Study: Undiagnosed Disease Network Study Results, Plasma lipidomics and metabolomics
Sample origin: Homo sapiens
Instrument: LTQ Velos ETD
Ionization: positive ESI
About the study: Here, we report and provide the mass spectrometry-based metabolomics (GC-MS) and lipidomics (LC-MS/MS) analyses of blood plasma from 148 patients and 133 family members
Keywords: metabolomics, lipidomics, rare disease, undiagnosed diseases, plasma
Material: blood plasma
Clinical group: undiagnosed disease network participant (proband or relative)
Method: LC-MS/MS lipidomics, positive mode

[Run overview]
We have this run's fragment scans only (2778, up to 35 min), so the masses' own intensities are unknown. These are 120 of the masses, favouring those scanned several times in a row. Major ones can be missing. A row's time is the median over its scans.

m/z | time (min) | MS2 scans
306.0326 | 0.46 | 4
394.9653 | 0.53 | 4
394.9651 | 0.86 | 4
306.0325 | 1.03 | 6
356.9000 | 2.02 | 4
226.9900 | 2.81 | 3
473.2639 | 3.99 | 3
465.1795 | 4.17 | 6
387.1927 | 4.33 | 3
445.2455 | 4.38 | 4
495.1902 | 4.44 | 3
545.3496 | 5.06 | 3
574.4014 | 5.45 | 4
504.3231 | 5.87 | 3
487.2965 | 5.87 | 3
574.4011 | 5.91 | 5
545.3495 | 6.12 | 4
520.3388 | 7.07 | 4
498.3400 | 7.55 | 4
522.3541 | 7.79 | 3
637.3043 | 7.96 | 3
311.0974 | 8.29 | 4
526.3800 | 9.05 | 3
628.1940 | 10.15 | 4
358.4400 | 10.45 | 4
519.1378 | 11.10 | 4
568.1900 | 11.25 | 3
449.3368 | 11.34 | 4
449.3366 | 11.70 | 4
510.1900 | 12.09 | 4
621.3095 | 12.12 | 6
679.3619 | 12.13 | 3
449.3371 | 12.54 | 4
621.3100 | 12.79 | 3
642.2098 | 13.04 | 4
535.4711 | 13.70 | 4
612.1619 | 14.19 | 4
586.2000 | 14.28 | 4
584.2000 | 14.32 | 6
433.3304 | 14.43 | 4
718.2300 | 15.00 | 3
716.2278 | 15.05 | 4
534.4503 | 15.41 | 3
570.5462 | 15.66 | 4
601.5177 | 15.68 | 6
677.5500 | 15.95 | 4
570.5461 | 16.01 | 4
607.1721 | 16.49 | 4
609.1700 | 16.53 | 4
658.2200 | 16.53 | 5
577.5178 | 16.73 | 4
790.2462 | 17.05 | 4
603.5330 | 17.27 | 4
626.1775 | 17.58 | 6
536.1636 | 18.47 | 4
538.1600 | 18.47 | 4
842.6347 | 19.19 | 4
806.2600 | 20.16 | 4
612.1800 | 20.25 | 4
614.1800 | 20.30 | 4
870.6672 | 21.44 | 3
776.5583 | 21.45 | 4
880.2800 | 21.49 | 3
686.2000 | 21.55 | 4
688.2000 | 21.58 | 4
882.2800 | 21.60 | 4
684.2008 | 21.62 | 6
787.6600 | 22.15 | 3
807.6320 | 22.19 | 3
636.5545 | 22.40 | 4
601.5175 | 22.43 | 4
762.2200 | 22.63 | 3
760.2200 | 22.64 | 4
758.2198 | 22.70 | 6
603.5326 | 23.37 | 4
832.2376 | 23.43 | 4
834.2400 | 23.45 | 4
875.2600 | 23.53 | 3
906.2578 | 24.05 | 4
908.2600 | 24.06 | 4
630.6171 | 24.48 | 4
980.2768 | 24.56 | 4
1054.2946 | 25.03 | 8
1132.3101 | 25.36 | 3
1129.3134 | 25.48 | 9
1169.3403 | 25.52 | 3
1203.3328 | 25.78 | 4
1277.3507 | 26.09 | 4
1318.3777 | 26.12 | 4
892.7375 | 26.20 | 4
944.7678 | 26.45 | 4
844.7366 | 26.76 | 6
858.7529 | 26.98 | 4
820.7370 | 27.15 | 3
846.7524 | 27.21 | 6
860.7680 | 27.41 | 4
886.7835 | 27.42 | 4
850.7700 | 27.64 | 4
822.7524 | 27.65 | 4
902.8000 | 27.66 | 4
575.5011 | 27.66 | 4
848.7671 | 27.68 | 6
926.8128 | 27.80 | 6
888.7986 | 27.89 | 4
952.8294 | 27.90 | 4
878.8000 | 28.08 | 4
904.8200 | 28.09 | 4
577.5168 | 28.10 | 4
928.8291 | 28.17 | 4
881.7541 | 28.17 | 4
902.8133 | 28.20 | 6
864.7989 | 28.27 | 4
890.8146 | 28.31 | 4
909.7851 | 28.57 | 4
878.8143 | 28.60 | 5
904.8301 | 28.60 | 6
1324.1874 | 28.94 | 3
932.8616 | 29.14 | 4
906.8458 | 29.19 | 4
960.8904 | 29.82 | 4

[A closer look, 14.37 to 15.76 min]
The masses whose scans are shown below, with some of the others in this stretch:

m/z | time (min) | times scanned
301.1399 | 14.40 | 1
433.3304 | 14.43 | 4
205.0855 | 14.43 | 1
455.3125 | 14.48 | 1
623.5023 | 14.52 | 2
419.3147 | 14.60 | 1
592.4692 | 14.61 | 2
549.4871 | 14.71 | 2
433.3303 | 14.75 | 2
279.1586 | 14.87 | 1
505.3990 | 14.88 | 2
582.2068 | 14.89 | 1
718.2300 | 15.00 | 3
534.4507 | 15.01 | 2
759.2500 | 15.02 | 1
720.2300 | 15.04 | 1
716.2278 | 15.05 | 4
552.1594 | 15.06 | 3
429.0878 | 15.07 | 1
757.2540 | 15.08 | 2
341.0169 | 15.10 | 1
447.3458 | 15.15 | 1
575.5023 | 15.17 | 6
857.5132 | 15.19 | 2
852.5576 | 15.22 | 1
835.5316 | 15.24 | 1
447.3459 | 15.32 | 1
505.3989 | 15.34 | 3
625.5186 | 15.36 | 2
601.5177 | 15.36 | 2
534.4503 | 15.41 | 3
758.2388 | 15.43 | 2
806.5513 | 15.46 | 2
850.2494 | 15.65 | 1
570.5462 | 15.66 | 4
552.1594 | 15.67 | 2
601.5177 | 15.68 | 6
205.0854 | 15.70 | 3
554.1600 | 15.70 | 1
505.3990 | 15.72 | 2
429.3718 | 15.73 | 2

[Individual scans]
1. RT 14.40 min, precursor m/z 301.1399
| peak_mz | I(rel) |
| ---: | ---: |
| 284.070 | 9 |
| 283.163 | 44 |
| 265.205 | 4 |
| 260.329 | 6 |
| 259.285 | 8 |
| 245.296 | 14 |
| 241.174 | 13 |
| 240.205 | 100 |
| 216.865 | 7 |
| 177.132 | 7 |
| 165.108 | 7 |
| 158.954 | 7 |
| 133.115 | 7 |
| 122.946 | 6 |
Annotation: The ion is C16H22NaO4+. Another ion of the same compound would help confirm this. Much of the strong signal is not assigned to this ion.

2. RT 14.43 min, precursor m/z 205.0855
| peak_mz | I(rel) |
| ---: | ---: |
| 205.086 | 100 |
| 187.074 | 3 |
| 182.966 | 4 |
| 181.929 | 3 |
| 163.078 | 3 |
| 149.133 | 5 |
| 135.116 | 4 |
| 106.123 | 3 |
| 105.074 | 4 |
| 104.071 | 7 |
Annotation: Ion formula probably C12H13O3+. This scan alone may not settle the call.

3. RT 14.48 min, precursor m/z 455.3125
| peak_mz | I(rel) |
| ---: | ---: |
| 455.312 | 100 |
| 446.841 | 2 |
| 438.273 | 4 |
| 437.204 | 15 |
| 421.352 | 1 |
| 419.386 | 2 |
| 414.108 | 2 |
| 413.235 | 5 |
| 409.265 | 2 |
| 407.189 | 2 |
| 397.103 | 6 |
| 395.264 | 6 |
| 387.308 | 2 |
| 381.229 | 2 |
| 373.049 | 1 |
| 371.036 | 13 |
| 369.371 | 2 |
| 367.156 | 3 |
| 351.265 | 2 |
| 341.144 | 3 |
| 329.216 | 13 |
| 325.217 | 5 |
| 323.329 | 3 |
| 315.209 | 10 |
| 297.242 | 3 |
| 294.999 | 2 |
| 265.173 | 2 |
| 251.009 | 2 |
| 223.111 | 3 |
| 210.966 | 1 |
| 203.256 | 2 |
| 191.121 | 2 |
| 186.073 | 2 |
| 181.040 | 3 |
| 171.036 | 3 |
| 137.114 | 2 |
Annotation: Ion formula probably C27H44NaO4+. Another ion of the same compound would help confirm this.

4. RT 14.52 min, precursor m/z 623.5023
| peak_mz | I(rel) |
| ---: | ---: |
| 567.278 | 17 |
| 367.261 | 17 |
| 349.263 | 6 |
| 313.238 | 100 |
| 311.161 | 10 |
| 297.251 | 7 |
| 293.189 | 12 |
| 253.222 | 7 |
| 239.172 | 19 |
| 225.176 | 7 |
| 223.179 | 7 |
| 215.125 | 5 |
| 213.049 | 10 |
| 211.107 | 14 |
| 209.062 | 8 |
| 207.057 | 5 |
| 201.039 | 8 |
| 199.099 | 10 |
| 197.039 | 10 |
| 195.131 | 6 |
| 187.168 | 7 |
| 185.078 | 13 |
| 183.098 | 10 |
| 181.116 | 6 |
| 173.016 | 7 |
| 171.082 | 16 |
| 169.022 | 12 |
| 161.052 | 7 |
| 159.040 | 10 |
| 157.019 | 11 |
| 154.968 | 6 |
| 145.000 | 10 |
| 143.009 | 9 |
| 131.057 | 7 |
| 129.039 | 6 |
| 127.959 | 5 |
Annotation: The ion is C41H67O4+. This scan alone may not settle the call.

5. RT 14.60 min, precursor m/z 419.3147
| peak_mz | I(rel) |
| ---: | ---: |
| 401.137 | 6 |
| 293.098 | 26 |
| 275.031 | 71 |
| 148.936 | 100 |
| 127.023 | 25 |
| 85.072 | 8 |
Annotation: Ion formula probably C26H43O4+. This scan alone may not settle the call. Much of the strong signal is not assigned to this ion.

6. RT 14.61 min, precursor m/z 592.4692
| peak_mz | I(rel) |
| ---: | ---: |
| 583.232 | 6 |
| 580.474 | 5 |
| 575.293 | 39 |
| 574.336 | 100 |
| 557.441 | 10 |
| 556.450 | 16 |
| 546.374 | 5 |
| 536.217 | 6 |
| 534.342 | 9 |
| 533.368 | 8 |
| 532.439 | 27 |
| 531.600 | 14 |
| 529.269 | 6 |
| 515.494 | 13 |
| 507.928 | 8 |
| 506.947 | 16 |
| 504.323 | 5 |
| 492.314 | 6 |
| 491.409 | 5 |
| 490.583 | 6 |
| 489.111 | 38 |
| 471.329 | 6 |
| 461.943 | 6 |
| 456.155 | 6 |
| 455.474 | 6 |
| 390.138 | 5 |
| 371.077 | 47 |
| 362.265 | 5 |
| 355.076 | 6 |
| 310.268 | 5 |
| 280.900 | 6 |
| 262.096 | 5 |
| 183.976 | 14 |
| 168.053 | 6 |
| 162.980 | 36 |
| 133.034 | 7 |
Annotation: The ion is C32H67NO6P+. This scan alone may not settle the call. Much of the strong signal is not assigned to this ion.

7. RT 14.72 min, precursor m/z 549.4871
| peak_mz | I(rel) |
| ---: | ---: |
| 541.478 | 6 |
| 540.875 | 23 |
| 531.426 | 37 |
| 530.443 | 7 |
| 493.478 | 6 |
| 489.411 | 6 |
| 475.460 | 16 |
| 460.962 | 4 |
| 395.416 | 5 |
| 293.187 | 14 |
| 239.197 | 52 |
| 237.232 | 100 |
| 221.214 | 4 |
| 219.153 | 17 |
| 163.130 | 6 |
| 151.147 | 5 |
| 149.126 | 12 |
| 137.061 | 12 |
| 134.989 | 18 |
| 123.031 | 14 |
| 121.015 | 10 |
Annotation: The ion is C35H65O4+. This scan alone may not settle the call. Much of the strong signal is not assigned to this ion.

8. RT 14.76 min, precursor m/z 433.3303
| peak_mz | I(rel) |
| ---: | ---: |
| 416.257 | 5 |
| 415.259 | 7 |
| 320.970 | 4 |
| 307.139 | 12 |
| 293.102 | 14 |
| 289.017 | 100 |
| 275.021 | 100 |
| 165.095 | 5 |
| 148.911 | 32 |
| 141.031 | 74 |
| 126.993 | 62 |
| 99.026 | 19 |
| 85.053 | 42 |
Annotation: Ion formula probably C27H45O4+. This scan alone may not settle the call. Much of the strong signal is not assigned to this ion.

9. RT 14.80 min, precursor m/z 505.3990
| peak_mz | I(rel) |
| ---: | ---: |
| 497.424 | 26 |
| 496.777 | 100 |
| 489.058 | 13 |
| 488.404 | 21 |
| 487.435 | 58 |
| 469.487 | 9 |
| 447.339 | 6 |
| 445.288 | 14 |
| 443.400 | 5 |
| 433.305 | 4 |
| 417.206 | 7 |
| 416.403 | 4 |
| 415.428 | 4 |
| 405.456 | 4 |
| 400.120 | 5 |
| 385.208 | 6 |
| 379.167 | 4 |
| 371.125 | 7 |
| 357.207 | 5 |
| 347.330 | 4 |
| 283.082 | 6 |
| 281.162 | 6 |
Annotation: Ion formula probably C30H53N2O4+. This scan alone may not settle the call. Much of the strong signal is not assigned to this ion.

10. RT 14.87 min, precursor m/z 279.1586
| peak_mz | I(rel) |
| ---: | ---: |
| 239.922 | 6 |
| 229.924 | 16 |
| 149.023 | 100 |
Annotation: C16H23O4+; most likely C16H22O4 as [M+H]+. No structure assigned. Likely class: Benzene and substituted derivatives.
Annotated peaks:
- 149.023: C8H5O3+ (loss of C8H18O)

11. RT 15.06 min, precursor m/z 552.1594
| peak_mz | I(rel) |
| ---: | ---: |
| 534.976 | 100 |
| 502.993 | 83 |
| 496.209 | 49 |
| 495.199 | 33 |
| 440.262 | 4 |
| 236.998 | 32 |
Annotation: Likely siloxane background ion. This scan alone may not settle the call.

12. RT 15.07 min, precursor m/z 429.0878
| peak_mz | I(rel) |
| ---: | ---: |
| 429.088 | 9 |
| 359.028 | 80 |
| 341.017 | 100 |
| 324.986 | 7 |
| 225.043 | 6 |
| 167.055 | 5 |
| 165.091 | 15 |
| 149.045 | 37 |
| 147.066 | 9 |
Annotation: Likely siloxane background ion.

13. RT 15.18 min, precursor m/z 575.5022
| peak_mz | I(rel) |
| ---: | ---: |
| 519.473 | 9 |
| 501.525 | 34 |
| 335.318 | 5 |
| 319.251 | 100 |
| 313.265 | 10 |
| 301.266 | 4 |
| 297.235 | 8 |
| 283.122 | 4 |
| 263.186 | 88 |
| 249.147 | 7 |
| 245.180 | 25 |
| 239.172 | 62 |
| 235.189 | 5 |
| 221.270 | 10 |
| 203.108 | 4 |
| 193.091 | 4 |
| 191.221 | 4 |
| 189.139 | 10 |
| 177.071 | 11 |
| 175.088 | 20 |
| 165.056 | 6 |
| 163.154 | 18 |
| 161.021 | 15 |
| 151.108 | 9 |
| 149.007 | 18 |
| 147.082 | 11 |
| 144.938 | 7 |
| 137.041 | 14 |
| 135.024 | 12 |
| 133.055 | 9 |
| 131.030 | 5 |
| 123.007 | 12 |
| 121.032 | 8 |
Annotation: The ion is C37H67O4+. This scan alone may not settle the call. Much of the strong signal is not assigned to this ion.

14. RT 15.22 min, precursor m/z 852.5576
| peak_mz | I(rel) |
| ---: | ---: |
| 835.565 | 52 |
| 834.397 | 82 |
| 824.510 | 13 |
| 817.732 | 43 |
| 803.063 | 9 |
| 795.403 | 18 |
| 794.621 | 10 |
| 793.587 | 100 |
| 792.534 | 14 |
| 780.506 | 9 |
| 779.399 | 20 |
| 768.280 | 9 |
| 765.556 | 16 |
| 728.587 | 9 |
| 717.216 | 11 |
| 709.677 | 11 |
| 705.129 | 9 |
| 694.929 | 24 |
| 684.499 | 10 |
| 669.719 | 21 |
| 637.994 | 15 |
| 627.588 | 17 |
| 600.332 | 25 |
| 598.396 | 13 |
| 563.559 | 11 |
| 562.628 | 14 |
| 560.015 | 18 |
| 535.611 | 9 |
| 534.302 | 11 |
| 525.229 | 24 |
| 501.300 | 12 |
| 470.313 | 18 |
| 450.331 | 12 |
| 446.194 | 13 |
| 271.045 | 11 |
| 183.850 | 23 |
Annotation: Ion formula probably C43H83NO13P+. Another ion of the same compound would help confirm this.

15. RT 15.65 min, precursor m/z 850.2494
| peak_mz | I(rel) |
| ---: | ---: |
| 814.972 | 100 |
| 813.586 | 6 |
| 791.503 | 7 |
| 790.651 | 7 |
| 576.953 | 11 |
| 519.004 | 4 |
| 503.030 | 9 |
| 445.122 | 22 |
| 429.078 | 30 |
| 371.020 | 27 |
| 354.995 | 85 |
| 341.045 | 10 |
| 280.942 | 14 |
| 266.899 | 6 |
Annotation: Likely siloxane background ion. This scan alone may not settle the call.

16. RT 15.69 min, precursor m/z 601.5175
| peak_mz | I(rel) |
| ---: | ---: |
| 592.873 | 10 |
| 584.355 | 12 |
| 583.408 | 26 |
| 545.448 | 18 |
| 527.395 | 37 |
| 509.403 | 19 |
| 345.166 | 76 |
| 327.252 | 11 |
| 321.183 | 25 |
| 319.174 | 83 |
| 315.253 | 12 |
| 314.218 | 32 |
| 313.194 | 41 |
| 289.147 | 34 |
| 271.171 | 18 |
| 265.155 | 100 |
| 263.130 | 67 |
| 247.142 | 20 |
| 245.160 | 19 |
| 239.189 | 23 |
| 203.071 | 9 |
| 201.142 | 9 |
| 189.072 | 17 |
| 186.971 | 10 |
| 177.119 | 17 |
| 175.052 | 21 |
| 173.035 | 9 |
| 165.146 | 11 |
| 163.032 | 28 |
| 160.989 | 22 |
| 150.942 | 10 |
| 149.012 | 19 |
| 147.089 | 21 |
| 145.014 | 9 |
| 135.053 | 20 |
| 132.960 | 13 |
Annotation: Ion formula probably C39H69O4+. This scan alone may not settle the call. Much of the strong signal is not assigned to this ion.

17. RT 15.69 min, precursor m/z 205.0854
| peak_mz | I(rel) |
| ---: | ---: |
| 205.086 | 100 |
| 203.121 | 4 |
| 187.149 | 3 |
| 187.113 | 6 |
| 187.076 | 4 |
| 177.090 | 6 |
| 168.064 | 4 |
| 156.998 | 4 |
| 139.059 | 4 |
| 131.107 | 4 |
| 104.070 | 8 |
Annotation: Ion formula probably C12H13O3+.

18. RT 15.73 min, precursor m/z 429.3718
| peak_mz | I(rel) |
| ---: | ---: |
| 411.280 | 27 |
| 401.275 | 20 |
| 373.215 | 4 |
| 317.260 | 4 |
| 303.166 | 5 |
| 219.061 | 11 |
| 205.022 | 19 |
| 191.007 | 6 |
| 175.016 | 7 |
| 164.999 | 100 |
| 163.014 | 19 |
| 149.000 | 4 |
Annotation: The ion is C29H49O2+. This scan alone may not settle the call. Much of the strong signal is not assigned to this ion.

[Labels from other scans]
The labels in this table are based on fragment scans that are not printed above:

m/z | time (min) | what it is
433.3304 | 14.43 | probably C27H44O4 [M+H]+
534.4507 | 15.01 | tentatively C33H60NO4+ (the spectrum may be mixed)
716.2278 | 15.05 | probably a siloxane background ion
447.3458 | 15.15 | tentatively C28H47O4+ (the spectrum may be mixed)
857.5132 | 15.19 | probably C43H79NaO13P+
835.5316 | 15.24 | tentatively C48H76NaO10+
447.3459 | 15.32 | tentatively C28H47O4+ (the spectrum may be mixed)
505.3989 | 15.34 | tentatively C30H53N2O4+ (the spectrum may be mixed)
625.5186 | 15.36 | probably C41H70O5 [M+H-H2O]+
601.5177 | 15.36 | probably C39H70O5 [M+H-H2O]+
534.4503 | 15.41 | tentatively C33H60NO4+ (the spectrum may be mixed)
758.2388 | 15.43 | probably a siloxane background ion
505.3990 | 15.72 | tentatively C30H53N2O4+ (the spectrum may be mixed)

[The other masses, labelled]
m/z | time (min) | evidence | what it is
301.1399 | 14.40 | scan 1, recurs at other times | probably C16H22NaO4+ (the spectrum may be mixed) (perhaps background, or a peak's tail)
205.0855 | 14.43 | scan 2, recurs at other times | tentatively C12H13O3+ (perhaps background, or a peak's tail)
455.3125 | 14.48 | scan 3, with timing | probably [M+Na]+ of the molecule that gives 433.3304 (C27H44O4)
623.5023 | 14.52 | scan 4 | probably C41H67O4+
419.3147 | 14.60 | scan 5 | tentatively C26H43O4+ (the spectrum may be mixed)
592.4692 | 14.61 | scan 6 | probably C32H67NO6P+ (the spectrum may be mixed)
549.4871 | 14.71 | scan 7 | probably C35H65O4+ (the spectrum may be mixed)
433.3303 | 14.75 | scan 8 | tentatively C27H45O4+ (the spectrum may be mixed)
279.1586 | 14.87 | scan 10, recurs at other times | probably C16H22O4 [M+H]+ (perhaps background, or a peak's tail)
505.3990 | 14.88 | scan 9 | tentatively C30H53N2O4+ (the spectrum may be mixed)
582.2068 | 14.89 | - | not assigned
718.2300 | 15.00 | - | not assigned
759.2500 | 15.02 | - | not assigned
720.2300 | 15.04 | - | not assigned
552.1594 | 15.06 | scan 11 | probably a siloxane background ion
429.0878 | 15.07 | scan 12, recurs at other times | probably a siloxane background ion (perhaps background, or a peak's tail)
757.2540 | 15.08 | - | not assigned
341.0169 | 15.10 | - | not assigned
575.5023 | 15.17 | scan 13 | probably C37H67O4+ (the spectrum may be mixed)
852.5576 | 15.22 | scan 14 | tentatively C43H83NO13P+
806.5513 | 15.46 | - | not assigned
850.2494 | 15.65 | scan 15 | probably a siloxane background ion
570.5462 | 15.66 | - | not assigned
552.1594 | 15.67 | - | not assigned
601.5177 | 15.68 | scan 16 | tentatively C39H69O4+ (the spectrum may be mixed)
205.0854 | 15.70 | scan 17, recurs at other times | tentatively C12H13O3+ (perhaps background, or a peak's tail)
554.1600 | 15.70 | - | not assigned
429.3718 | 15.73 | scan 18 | probably C29H49O2+ (the spectrum may be mixed)

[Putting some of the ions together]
- At 14.43 min, 2 masses probably come from one molecule, C27H44O4: 433.3304 [M+H]+ and 455.3125 [M+Na]+.